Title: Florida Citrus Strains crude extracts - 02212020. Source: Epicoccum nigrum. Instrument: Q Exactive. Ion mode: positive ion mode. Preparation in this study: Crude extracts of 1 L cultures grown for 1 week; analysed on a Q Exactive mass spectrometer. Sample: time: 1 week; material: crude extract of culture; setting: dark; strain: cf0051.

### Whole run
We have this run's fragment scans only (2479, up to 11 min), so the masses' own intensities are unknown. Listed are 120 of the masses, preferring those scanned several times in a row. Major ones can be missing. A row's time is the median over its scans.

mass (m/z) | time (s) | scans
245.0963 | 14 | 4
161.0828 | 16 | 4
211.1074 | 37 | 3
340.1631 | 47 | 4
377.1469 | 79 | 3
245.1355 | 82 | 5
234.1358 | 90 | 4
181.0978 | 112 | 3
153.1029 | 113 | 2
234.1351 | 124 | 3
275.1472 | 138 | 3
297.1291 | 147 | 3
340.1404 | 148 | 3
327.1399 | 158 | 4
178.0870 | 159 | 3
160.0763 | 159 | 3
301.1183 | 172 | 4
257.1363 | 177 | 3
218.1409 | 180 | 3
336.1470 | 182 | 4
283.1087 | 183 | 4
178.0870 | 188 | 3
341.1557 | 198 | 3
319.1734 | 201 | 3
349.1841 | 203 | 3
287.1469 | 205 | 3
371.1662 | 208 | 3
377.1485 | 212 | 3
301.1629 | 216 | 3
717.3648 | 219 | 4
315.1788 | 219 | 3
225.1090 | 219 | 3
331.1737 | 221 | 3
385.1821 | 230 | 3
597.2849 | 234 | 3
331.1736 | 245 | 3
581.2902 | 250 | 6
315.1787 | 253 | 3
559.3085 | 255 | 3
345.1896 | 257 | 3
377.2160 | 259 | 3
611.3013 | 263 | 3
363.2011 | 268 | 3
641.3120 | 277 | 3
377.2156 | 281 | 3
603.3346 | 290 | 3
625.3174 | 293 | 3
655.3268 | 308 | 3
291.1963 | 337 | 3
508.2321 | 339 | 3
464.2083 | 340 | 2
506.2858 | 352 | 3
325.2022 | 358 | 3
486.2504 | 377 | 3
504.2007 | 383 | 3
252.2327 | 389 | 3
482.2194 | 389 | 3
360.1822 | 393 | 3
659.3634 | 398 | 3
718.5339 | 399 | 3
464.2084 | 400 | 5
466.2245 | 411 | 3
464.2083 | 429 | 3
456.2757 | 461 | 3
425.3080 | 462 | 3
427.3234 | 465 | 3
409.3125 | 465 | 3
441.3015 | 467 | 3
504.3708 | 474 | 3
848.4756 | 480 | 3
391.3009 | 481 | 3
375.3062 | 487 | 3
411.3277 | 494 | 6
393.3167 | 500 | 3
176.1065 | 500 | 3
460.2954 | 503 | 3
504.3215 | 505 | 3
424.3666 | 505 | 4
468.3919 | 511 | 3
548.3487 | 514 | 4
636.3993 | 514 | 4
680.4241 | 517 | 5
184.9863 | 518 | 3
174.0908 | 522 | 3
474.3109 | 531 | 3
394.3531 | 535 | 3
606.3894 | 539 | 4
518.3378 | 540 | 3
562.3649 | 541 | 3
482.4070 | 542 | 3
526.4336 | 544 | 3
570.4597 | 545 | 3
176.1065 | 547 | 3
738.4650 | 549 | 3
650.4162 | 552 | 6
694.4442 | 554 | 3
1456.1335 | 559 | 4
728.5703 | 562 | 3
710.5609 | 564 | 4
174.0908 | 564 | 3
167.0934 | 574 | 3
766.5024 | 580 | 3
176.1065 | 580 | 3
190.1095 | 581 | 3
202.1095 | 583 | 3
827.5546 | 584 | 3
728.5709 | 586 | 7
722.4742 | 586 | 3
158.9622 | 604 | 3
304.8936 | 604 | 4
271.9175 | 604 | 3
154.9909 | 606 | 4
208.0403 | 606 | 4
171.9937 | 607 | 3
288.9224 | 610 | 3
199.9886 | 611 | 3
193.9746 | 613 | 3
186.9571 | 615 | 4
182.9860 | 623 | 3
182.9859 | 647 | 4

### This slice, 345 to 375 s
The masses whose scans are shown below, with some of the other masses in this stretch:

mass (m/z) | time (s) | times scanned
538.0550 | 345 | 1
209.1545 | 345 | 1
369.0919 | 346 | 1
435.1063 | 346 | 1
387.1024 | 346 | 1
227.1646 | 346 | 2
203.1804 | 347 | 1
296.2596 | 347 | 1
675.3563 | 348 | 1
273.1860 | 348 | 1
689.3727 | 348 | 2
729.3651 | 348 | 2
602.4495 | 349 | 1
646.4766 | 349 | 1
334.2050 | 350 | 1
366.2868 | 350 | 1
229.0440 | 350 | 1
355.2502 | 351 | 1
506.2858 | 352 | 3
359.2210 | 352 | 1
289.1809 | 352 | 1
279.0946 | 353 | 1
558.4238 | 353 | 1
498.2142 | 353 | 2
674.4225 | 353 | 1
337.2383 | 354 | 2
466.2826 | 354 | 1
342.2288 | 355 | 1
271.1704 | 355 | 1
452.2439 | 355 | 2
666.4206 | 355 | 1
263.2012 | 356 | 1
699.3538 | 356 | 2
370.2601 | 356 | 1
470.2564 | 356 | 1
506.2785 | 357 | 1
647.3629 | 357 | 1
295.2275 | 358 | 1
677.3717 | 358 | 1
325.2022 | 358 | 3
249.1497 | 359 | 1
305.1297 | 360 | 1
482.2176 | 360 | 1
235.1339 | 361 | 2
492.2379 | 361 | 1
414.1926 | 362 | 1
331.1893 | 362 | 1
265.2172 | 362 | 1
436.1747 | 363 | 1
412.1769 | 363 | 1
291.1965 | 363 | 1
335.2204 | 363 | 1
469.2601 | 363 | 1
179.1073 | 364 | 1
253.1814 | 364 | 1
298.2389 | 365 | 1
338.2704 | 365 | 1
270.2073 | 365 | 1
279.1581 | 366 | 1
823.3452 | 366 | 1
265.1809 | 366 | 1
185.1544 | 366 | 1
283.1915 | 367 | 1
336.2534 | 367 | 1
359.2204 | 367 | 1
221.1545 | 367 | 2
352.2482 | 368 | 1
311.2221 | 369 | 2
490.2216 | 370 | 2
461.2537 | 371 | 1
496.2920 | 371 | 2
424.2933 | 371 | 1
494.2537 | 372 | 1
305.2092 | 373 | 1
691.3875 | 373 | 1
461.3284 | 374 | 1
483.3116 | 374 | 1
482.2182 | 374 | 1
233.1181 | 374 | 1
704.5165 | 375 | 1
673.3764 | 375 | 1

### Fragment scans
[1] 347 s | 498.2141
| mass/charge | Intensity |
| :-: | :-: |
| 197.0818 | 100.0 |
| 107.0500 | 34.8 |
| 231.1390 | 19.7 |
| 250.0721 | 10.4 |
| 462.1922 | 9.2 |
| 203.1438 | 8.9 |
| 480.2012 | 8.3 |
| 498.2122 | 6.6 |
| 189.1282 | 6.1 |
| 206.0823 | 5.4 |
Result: Ion formula probably C27H32NO8+. (p = 0.63).
Fragment ions:
m/z 498.2122 precursor
m/z 462.1922 C27H28NO6+
m/z 250.0721 C12H12NO5+
m/z 231.1390 C15H19O2+
m/z 206.0823 C11H12NO3+
m/z 203.1438 C14H19O+
m/z 197.0818 C10H13O4+
m/z 189.1282 C13H17O+
m/z 107.0500 C7H7O+

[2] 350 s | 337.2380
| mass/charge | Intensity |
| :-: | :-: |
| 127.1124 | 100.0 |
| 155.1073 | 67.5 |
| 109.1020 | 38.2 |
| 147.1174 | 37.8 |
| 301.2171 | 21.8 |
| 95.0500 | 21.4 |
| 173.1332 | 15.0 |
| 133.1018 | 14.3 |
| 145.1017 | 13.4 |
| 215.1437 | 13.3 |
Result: Ion formula C20H33O4+; adduct and structure open. (p = 1.00).
Fragment ions:
m/z 301.2171 C20H29O2+
m/z 173.1332 C13H17+
m/z 155.1073 C9H15O2+
m/z 147.1174 C11H15+
m/z 145.1017 C11H13+
m/z 133.1018 C10H13+
m/z 127.1124 C8H15O+
m/z 109.1020 C8H13+
m/z 95.0500 C6H7O+

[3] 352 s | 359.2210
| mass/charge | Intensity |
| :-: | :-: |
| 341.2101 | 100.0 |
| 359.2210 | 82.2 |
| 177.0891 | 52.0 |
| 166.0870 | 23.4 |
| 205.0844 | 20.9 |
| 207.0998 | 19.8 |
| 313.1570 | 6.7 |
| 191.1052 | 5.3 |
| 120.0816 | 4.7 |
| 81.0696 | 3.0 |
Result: Ion C20H32NaO4+, likely [M+Na]+ of C20H32O4; structure open. (p = 0.95).
Fragment ions:
m/z 359.2210 precursor
m/z 341.2101 C20H30NaO3+
m/z 207.0998 C10H16NaO3+
m/z 205.0844 C10H14NaO3+
m/z 191.1052 C10H16NaO2+
m/z 177.0891 C9H14NaO2+

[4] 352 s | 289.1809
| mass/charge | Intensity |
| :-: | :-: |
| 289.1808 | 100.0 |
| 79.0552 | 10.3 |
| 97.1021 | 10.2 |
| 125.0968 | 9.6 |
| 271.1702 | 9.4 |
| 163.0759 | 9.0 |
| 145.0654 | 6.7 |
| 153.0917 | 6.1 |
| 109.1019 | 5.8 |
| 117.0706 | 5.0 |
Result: Ion formula C18H25O3+; adduct and structure open. (p = 1.00).
Fragment ions:
m/z 289.1808 precursor
m/z 271.1702 C18H23O2+
m/z 163.0759 C10H11O2+
m/z 153.0917 C9H13O2+
m/z 145.0654 C10H9O+
m/z 125.0968 C8H13O+
m/z 117.0706 C9H9+
m/z 109.1019 C8H13+
m/z 97.1021 C7H13+
m/z 79.0552 C6H7+

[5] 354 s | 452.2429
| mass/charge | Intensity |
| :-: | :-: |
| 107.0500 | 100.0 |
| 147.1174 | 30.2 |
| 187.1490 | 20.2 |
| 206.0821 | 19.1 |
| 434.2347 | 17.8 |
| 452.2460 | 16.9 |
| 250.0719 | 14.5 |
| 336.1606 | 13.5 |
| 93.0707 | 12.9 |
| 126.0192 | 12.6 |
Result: Ion formula C27H34NO5+; adduct and structure open. (p = 1.00).
Fragment ions:
m/z 452.2460 precursor
m/z 434.2347 C27H32NO4+
m/z 336.1606 C21H22NO3+
m/z 250.0719 C12H12NO5+
m/z 206.0821 C11H12NO3+
m/z 187.1490 C14H19+
m/z 147.1174 C11H15+
m/z 126.0192 C5H4NO3+
m/z 107.0500 C7H7O+
m/z 93.0707 C7H9+

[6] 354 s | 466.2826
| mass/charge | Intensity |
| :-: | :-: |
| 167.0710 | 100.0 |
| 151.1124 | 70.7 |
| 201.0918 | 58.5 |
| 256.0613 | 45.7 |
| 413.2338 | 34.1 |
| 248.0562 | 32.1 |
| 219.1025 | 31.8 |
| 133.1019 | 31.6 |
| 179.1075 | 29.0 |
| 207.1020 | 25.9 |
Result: Ion formula probably C25H40NO7+. (p = 0.63).
Fragment ions:
m/z 413.2338 C25H33O5+
m/z 256.0613 C14H10NO4+
m/z 248.0562 C12H10NO5+
m/z 219.1025 C13H15O3+
m/z 207.1020 C12H15O3+
m/z 201.0918 C13H13O2+
m/z 179.1075 C11H15O2+
m/z 167.0710 C9H11O3+
m/z 151.1124 C10H15O+
m/z 133.1019 C10H13+

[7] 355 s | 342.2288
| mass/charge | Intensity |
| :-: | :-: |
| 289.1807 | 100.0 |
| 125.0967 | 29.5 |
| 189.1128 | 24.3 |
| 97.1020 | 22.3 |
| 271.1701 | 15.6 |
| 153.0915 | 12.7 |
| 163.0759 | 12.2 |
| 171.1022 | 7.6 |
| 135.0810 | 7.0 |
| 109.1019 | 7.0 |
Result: Ion formula C18H32NO5+; adduct and structure open. (p = 1.00).
Fragment ions:
m/z 289.1807 C18H25O3+
m/z 271.1701 C18H23O2+
m/z 189.1128 C9H17O4+
m/z 171.1022 C9H15O3+
m/z 163.0759 C10H11O2+
m/z 153.0915 C9H13O2+
m/z 135.0810 C9H11O+
m/z 125.0967 C8H13O+
m/z 109.1019 C8H13+
m/z 97.1020 C7H13+

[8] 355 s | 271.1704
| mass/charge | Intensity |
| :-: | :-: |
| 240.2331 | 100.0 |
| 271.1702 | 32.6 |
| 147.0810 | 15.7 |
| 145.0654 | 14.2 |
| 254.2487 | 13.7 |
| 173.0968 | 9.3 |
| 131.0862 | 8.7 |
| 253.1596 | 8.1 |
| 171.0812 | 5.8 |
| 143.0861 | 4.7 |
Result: Ion formula C18H23O2+; adduct and structure open. Much of the strong signal is not assigned to this ion.

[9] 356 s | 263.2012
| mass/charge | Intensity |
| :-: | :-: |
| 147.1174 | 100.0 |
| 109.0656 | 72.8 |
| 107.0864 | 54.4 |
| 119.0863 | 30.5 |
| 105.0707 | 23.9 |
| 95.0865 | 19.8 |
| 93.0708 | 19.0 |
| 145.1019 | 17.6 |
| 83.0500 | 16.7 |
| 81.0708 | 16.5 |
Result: Ion formula C17H27O2+; adduct and structure open. (p = 1.00).
Fragment ions:
m/z 147.1174 C11H15+
m/z 145.1019 C11H13+
m/z 119.0863 C9H11+
m/z 109.0656 C7H9O+
m/z 107.0864 C8H11+
m/z 105.0707 C8H9+
m/z 95.0865 C7H11+
m/z 93.0708 C7H9+
m/z 83.0500 C5H7O+
m/z 81.0708 C6H9+

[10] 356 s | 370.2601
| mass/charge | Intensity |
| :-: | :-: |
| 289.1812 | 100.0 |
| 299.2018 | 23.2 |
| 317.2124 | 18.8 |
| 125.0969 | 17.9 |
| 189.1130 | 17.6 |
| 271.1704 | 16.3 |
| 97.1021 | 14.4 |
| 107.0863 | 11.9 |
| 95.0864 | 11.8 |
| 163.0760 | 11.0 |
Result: Ion C20H36NO5+, likely [M+NH4]+ of C20H32O5; structure open. (p = 0.98).
Fragment ions:
m/z 317.2124 C20H29O3+
m/z 299.2018 C20H27O2+
m/z 289.1812 C18H25O3+
m/z 271.1704 C18H23O2+
m/z 189.1130 C9H17O4+
m/z 163.0760 C10H11O2+
m/z 125.0969 C8H13O+
m/z 107.0863 C8H11+
m/z 97.1021 C7H13+
m/z 95.0864 C7H11+
Ranked candidates for C20H32O5 [M+NH4]+:
PGK1, CCCCCC(O)C=CC1C(=O)CC(=O)C1CCCCCCC(=O)O: 0.14
not listed: 0.86

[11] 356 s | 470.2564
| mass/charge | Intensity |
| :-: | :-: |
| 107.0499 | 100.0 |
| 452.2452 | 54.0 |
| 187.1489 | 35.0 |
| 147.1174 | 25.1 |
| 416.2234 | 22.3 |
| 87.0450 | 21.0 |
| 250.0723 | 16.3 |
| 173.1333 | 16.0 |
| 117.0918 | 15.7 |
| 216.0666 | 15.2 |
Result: Ion formula C27H36NO6+; adduct and structure open. (p = 0.98).
Fragment ions:
m/z 452.2452 C27H34NO5+
m/z 416.2234 C27H30NO3+
m/z 250.0723 C12H12NO5+
m/z 216.0666 C12H10NO3+
m/z 187.1489 C14H19+
m/z 173.1333 C13H17+
m/z 147.1174 C11H15+
m/z 117.0918 C6H13O2+
m/z 107.0499 C7H7O+
m/z 87.0450 C4H7O2+

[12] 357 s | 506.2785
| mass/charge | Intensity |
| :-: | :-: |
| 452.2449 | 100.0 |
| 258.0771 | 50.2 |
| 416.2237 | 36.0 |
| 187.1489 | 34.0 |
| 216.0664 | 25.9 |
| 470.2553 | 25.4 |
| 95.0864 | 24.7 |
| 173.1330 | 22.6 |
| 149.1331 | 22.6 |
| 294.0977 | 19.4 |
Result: By mass alone: 173.1330 C13H17+, 149.1331 C11H17+, 95.0864 C7H11+. Ranked ion formulas (unconfirmed): C27H40NO8+, score 0.20. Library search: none.

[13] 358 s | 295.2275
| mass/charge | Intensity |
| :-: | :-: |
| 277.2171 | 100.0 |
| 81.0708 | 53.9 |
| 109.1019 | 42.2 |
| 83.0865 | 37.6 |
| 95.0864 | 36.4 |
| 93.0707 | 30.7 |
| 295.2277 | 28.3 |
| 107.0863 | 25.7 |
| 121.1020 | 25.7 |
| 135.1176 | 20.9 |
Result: Ion formula C18H31O3+; adduct and structure open. (p = 1.00).
Fragment ions:
m/z 295.2277 precursor
m/z 277.2171 C18H29O2+
m/z 135.1176 C10H15+
m/z 121.1020 C9H13+
m/z 109.1019 C8H13+
m/z 107.0863 C8H11+
m/z 95.0864 C7H11+
m/z 93.0707 C7H9+
m/z 83.0865 C6H11+
m/z 81.0708 C6H9+

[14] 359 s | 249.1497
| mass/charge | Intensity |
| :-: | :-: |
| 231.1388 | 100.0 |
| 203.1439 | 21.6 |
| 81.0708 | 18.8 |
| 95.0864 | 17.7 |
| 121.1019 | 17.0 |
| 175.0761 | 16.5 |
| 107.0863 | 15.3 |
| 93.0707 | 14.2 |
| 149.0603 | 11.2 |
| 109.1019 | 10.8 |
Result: Ion C15H21O3+, likely [M+H]+ of C15H20O3; structure open. (p = 0.98).
Fragment ions:
m/z 231.1388 C15H19O2+
m/z 203.1439 C14H19O+
m/z 175.0761 C11H11O2+
m/z 149.0603 C9H9O2+
m/z 121.1019 C9H13+
m/z 109.1019 C8H13+
m/z 107.0863 C8H11+
m/z 95.0864 C7H11+
m/z 93.0707 C7H9+
m/z 81.0708 C6H9+

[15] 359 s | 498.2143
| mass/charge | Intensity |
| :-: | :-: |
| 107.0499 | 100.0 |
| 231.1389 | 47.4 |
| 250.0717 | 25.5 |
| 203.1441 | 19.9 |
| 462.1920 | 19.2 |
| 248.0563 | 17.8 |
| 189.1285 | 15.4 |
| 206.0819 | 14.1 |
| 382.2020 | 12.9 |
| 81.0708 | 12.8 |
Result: Ion formula probably C27H32NO8+. (p = 0.84).
Fragment ions:
m/z 462.1920 C27H28NO6+
m/z 382.2020 C23H28NO4+
m/z 250.0717 C12H12NO5+
m/z 248.0563 C12H10NO5+
m/z 231.1389 C15H19O2+
m/z 206.0819 C11H12NO3+
m/z 203.1441 C14H19O+
m/z 189.1285 C13H17O+
m/z 107.0499 C7H7O+
m/z 81.0708 C6H9+

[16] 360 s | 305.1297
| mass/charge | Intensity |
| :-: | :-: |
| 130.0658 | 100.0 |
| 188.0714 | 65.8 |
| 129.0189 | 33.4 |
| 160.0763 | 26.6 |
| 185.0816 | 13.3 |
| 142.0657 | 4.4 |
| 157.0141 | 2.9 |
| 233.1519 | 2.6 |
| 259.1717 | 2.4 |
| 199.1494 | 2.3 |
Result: Ion C19H17N2O2+, likely [M+H]+ of C19H16N2O2; structure open. (p = 0.95).
Fragment ions:
m/z 188.0714 C11H10NO2+
m/z 160.0763 C10H10NO+
m/z 142.0657 C10H8N+
m/z 130.0658 C9H8N+
Ranked candidates for C19H16N2O2 [M+H]+:
O=C(Cc1c[nH]c2ccccc12)OCc1c[nH]c2ccccc12 (in silico): 0.17
2-(Indol-3-ylmethyl)indol-3-ylacetic acid, O=C(O)Cc1c(Cc2c[nH]c3ccccc23)[nH]c2ccccc12: 0.11
not listed: 0.72

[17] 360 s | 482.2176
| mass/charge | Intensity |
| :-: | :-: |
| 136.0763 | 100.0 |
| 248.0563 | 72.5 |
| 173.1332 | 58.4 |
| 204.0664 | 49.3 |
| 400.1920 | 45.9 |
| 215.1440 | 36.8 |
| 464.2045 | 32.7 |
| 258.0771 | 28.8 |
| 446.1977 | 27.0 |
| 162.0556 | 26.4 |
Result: Losses from the precursor: 2 H2O to 446.1977. Ranked ion formulas (unconfirmed): C27H32NO7+, score 0.54; C25H33NNaO7+, score 0.15. Assuming C27H32NO7+: assigned ions: 446.1977 C27H28NO5+, 400.1920 C26H26NO3+, 258.0771 C14H12NO4+, 248.0563 C12H10NO5+, 215.1440 C15H19O+, 204.0664 C11H10NO3+, 173.1332 C13H17+, 162.0556 C9H8NO2+, 136.0763 C8H10NO+. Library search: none.

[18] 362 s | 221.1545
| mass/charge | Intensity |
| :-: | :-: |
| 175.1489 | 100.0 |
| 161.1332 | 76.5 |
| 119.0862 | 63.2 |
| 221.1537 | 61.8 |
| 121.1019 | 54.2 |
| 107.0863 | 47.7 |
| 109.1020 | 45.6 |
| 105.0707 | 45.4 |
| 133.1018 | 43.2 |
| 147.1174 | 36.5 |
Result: Ion formula C14H21O2+; adduct and structure open. (p = 1.00).
Fragment ions:
m/z 221.1537 precursor
m/z 175.1489 C13H19+
m/z 161.1332 C12H17+
m/z 147.1174 C11H15+
m/z 133.1018 C10H13+
m/z 121.1019 C9H13+
m/z 119.0862 C9H11+
m/z 109.1020 C8H13+
m/z 107.0863 C8H11+
m/z 105.0707 C8H9+

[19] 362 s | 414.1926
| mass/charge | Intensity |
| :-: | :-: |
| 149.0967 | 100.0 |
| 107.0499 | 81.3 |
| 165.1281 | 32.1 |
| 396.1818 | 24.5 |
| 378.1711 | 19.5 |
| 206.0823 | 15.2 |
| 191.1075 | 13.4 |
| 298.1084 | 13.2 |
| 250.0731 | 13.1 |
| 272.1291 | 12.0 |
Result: Ion formula C23H28NO6+; adduct and structure open. (p = 0.99).
Fragment ions:
m/z 396.1818 C23H26NO5+
m/z 378.1711 C23H24NO4+
m/z 298.1084 C17H16NO4+
m/z 272.1291 C16H18NO3+
m/z 250.0731 C12H12NO5+
m/z 206.0823 C11H12NO3+
m/z 191.1075 C12H15O2+
m/z 165.1281 C11H17O+
m/z 149.0967 C10H13O+
m/z 107.0499 C7H7O+

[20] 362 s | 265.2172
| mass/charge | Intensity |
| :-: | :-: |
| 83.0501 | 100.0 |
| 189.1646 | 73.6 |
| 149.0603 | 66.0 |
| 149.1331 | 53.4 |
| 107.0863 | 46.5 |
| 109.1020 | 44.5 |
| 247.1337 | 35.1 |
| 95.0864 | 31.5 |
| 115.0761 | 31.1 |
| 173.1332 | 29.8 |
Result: Ion formula C17H29O2+; adduct and structure open. (p = 0.99).
Fragment ions:
m/z 189.1646 C14H21+
m/z 149.1331 C11H17+
m/z 115.0761 C6H11O2+
m/z 109.1020 C8H13+
m/z 107.0863 C8H11+
m/z 95.0864 C7H11+
m/z 83.0501 C5H7O+

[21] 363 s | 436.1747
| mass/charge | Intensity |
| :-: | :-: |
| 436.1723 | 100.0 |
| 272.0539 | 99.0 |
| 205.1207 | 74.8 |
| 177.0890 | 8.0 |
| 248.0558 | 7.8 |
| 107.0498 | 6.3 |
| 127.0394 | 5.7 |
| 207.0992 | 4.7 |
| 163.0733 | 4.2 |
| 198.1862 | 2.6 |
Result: By mass alone: 127.0394 C6H7O3+, 107.0498 C7H7O+. Ranked ion formulas (unconfirmed): C23H27NNaO6+, score 0.24. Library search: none.

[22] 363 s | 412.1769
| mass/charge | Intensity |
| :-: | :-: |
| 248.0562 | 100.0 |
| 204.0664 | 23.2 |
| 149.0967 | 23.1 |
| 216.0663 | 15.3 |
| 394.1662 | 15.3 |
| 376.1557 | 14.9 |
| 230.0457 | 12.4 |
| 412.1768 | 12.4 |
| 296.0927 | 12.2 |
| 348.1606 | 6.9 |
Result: Ion formula C23H26NO6+; adduct and structure open. (p = 1.00).
Fragment ions:
m/z 412.1768 precursor
m/z 394.1662 C23H24NO5+
m/z 376.1557 C23H22NO4+
m/z 348.1606 C22H22NO3+
m/z 296.0927 C17H14NO4+
m/z 248.0562 C12H10NO5+
m/z 230.0457 C12H8NO4+
m/z 216.0663 C12H10NO3+
m/z 204.0664 C11H10NO3+
m/z 149.0967 C10H13O+

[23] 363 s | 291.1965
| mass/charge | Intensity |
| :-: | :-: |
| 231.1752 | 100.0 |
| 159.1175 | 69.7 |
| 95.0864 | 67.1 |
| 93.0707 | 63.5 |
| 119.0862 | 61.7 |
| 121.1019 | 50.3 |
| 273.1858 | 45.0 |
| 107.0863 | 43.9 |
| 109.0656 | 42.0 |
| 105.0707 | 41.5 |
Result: Ion formula C18H27O3+; adduct and structure open. (p = 1.00).
Fragment ions:
m/z 273.1858 C18H25O2+
m/z 231.1752 C16H23O+
m/z 159.1175 C12H15+
m/z 121.1019 C9H13+
m/z 119.0862 C9H11+
m/z 109.0656 C7H9O+
m/z 107.0863 C8H11+
m/z 105.0707 C8H9+
m/z 95.0864 C7H11+
m/z 93.0707 C7H9+

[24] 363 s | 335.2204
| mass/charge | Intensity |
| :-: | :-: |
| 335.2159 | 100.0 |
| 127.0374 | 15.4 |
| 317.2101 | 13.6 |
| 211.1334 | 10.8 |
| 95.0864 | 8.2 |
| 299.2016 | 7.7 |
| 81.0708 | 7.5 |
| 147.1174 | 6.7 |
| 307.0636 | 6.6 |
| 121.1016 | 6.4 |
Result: Losses from the precursor: H2O to 317.2101. By mass alone: 147.1174 C11H15+, 121.1016 C9H13+, 95.0864 C7H11+, 81.0708 C6H9+. Ranked ion formulas (unconfirmed): C18H32NaO4+, score 0.30. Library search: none.

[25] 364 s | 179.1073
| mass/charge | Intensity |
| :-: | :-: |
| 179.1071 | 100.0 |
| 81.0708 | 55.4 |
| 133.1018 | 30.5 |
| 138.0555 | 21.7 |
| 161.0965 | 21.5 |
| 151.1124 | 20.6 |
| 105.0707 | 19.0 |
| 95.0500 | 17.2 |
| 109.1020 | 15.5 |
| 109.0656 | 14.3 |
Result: Ion formula C11H15O2+; adduct and structure open. (p = 1.00).
Fragment ions:
m/z 179.1071 precursor
m/z 161.0965 C11H13O+
m/z 151.1124 C10H15O+
m/z 133.1018 C10H13+
m/z 109.1020 C8H13+
m/z 109.0656 C7H9O+
m/z 105.0707 C8H9+
m/z 95.0500 C6H7O+
m/z 81.0708 C6H9+

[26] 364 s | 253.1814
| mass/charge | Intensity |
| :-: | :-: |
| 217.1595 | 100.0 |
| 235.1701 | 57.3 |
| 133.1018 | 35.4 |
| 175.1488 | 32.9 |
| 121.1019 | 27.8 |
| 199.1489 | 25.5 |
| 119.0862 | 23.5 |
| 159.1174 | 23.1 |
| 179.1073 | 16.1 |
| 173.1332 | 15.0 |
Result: Ion formula C15H25O3+; adduct and structure open. (p = 1.00).
Fragment ions:
m/z 235.1701 C15H23O2+
m/z 217.1595 C15H21O+
m/z 199.1489 C15H19+
m/z 179.1073 C11H15O2+
m/z 175.1488 C13H19+
m/z 173.1332 C13H17+
m/z 159.1174 C12H15+
m/z 133.1018 C10H13+
m/z 121.1019 C9H13+
m/z 119.0862 C9H11+

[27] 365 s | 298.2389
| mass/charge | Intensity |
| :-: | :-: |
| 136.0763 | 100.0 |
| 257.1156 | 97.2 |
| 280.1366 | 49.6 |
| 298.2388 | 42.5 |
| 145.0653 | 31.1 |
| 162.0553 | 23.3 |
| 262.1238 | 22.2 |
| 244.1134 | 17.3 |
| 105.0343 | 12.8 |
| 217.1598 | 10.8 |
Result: Ion formula C17H32NO3+; adduct and structure open.

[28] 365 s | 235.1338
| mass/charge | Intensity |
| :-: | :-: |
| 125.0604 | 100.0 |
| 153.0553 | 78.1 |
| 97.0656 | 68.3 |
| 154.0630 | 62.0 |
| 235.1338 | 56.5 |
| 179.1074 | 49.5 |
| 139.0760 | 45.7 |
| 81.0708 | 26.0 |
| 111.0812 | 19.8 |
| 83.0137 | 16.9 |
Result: Ion formula C14H19O3+; adduct and structure open. (p = 1.00).
Fragment ions:
m/z 235.1338 precursor
m/z 179.1074 C11H15O2+
m/z 154.0630 C8H10O3+•
m/z 153.0553 C8H9O3+
m/z 139.0760 C8H11O2+
m/z 125.0604 C7H9O2+
m/z 111.0812 C7H11O+
m/z 97.0656 C6H9O+
m/z 83.0137 C4H3O2+
m/z 81.0708 C6H9+

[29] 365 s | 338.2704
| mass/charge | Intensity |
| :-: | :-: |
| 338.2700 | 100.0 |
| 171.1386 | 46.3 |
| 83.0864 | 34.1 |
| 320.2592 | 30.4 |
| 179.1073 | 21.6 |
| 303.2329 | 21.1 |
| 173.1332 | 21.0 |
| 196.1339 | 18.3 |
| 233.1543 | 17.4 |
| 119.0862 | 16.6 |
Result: Ion formula C20H36NO3+; adduct and structure open. (p = 0.99).
Fragment ions:
m/z 338.2700 precursor
m/z 320.2592 C20H34NO2+
m/z 303.2329 C20H31O2+
m/z 196.1339 C11H18NO2+
m/z 179.1073 C11H15O2+
m/z 173.1332 C13H17+
m/z 171.1386 C10H19O2+
m/z 119.0862 C9H11+
m/z 83.0864 C6H11+

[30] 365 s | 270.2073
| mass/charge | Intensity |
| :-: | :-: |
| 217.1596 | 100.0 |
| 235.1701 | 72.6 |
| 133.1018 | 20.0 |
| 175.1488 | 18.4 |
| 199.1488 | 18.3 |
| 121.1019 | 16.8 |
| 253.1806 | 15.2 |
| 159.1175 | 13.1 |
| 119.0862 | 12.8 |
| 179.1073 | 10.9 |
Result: Ion C15H28NO3+, likely [M+NH4]+ of C15H24O3; structure open. (p = 1.00).
Fragment ions:
m/z 253.1806 C15H25O3+
m/z 235.1701 C15H23O2+
m/z 217.1596 C15H21O+
m/z 199.1488 C15H19+
m/z 175.1488 C13H19+
m/z 159.1175 C12H15+
m/z 133.1018 C10H13+
m/z 121.1019 C9H13+
m/z 119.0862 C9H11+

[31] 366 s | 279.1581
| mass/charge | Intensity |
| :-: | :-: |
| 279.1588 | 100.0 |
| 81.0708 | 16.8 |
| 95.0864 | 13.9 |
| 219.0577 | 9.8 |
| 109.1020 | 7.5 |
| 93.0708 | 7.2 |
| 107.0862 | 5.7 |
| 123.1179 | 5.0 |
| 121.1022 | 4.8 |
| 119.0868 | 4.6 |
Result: Ion C14H24NaO4+, likely [M+Na]+ of C14H24O4; structure open. (p = 0.89).
Fragment ions:
m/z 279.1588 precursor
m/z 123.1179 C9H15+
m/z 121.1022 C9H13+
m/z 119.0868 C9H11+
m/z 109.1020 C8H13+
m/z 107.0862 C8H11+
m/z 95.0864 C7H11+
m/z 93.0708 C7H9+
m/z 81.0708 C6H9+

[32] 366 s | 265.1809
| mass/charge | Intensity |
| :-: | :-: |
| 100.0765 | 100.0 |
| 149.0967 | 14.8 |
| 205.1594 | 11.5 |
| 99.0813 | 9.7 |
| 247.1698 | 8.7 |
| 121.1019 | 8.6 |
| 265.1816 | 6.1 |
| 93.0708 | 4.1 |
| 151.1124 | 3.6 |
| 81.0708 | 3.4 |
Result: Ion formula probably C16H25O3+. Much of the strong signal is not assigned to this ion.

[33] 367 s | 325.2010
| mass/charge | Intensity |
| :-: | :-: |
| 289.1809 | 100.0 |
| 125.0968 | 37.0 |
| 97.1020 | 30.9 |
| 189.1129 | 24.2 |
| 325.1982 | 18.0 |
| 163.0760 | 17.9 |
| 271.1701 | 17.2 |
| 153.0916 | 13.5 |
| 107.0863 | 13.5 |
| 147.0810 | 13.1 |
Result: Ion C18H29O5+, likely [M+H]+ of C18H28O5; structure open. (p = 0.83).
Fragment ions:
m/z 289.1809 C18H25O3+
m/z 271.1701 C18H23O2+
m/z 189.1129 C9H17O4+
m/z 163.0760 C10H11O2+
m/z 153.0916 C9H13O2+
m/z 147.0810 C10H11O+
m/z 125.0968 C8H13O+
m/z 107.0863 C8H11+
m/z 97.1020 C7H13+

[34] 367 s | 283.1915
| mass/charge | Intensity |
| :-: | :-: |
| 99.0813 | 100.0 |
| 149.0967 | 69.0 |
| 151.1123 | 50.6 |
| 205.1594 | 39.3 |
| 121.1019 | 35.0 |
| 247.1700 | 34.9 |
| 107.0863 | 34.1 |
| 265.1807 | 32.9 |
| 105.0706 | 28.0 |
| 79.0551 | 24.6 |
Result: Ion formula C16H27O4+; adduct and structure open. (p = 1.00).
Fragment ions:
m/z 265.1807 C16H25O3+
m/z 247.1700 C16H23O2+
m/z 205.1594 C14H21O+
m/z 151.1123 C10H15O+
m/z 149.0967 C10H13O+
m/z 121.1019 C9H13+
m/z 107.0863 C8H11+
m/z 105.0706 C8H9+
m/z 99.0813 C6H11O+
m/z 79.0551 C6H7+

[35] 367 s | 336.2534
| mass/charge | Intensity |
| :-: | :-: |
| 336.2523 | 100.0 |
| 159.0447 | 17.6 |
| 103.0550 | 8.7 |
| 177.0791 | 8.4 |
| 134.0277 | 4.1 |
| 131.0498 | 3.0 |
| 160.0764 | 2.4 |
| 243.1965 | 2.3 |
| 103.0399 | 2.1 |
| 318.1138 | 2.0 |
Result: By mass alone: 103.0550 C8H7+, 103.0399 C4H7O3+. No formula scored well. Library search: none.

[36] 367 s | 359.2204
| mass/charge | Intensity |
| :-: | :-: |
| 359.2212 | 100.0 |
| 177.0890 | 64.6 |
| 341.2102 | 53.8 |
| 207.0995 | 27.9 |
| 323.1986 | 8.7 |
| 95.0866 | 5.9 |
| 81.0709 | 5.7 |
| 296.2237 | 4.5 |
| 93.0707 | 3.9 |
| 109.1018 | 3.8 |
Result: Ion C20H32NaO4+, likely [M+Na]+ of C20H32O4; structure open. (p = 0.94).
Fragment ions:
m/z 359.2212 precursor
m/z 341.2102 C20H30NaO3+
m/z 207.0995 C10H16NaO3+
m/z 177.0890 C9H14NaO2+
m/z 109.1018 C8H13+
m/z 95.0866 C7H11+
m/z 93.0707 C7H9+
m/z 81.0709 C6H9+

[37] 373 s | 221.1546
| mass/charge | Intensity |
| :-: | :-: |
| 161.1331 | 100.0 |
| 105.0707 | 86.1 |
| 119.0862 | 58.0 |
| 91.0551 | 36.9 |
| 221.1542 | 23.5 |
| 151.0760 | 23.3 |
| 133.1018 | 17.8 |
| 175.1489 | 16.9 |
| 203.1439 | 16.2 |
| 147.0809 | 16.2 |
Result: Level 3: related to the [M+H-H2O]+ ion of Dihydrojasmonic Acid, CCCCCC1C(=O)CCC1CC(=O)O, with +C2H2 (+26.0157 Da). Ion formula C14H21O2+. Probably C2H2 more (two carbons and a double bond); the site is not known. The link is tentative.
Fragment ions:
m/z 221.1542 precursor
m/z 203.1439 C14H19O+
m/z 175.1489 C13H19+
m/z 161.1331 C12H17+
m/z 151.0760 C9H11O2+
m/z 147.0809 C10H11O+
m/z 133.1018 C10H13+
m/z 119.0862 C9H11+
m/z 105.0707 C8H9+
m/z 91.0551 C7H7+

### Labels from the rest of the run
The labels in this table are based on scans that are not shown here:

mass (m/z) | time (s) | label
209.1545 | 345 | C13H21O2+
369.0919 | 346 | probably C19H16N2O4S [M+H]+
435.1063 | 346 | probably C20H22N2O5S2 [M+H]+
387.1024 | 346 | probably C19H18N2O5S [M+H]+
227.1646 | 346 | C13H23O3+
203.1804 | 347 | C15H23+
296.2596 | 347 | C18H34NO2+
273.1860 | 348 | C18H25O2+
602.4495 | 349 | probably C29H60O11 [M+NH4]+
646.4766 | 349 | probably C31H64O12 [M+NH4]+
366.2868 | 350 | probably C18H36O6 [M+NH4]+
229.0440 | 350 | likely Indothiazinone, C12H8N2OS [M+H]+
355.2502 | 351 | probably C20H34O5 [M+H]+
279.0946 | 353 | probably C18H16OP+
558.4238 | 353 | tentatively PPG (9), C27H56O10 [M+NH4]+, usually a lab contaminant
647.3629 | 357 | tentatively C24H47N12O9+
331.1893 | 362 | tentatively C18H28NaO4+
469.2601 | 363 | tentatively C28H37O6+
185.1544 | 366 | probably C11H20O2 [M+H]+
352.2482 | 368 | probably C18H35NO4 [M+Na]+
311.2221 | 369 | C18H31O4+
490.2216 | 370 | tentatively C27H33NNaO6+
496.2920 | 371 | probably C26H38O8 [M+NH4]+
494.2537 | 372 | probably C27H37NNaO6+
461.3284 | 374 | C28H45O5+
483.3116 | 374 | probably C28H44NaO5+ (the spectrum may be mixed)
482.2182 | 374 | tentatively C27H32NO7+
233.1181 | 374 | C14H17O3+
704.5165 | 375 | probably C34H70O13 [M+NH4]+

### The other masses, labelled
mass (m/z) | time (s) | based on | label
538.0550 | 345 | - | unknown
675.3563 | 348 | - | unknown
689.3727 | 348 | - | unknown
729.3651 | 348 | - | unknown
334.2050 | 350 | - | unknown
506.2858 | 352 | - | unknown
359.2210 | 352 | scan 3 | probably C20H32O4 [M+Na]+
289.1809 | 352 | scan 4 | C18H25O3+
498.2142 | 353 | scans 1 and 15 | tentatively C27H32NO8+
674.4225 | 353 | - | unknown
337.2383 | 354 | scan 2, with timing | probably [M+H]+ of the molecule that gives 359.2210 (C20H32O4)
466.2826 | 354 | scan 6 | tentatively C25H40NO7+
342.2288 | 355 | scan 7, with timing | probably [M+NH4]+ of the molecule that gives 325.2022 (C18H28O5)
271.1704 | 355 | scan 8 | probably C18H23O2+ (the spectrum may be mixed)
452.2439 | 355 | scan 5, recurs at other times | C27H34NO5+ (perhaps background, or a peak's tail)
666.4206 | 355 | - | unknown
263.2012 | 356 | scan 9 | C17H27O2+
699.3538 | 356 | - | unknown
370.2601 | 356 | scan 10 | probably C20H32O5 [M+NH4]+
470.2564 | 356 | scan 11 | C27H36NO6+
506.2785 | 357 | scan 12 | unknown
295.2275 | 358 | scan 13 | C18H31O3+
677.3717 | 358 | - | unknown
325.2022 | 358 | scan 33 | probably C18H28O5 [M+H]+
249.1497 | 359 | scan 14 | probably C15H20O3 [M+H]+
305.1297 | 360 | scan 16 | probably C19H16N2O2 [M+H]+
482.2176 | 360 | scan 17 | unknown
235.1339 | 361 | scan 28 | C14H19O3+
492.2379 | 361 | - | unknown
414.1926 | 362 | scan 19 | C23H28NO6+
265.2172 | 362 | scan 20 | C17H29O2+
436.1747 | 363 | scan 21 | unknown
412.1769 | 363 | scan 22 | C23H26NO6+
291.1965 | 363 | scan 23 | C18H27O3+
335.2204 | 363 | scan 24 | unknown
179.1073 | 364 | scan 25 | C11H15O2+
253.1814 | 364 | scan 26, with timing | probably [M+H]+ of the molecule that gives 270.2073 (C15H24O3)
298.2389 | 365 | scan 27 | probably C17H32NO3+
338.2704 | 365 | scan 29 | C20H36NO3+
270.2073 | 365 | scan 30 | probably C15H24O3 [M+NH4]+
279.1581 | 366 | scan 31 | probably C14H24O4 [M+Na]+
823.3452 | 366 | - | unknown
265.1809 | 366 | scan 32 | tentatively C16H25O3+ (the spectrum may be mixed)
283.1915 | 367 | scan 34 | C16H27O4+
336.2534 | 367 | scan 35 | unknown
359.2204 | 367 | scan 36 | probably C20H32O4 [M+Na]+
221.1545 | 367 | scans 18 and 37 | C14H21O2+
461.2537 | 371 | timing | probably [M+H-H2O]+ of the molecule that gives 496.2920 (C26H38O8)
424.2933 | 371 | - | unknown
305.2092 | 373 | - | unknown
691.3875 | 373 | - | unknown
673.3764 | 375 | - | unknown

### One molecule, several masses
- At 352 s, 2 masses probably come from one molecule, C20H32O4: 359.2210 [M+Na]+ and 337.2383 [M+H]+.
- At 358 s, 2 masses probably come from one molecule, C18H28O5: 325.2022 [M+H]+ and 342.2288 [M+NH4]+.
- At 365 s, 2 masses probably come from one molecule, C15H24O3: 270.2073 [M+NH4]+ and 253.1814 [M+H]+.
- At 371 s, 2 masses probably come from one molecule, C26H38O8: 496.2920 [M+NH4]+ and 461.2537 [M+H-H2O]+.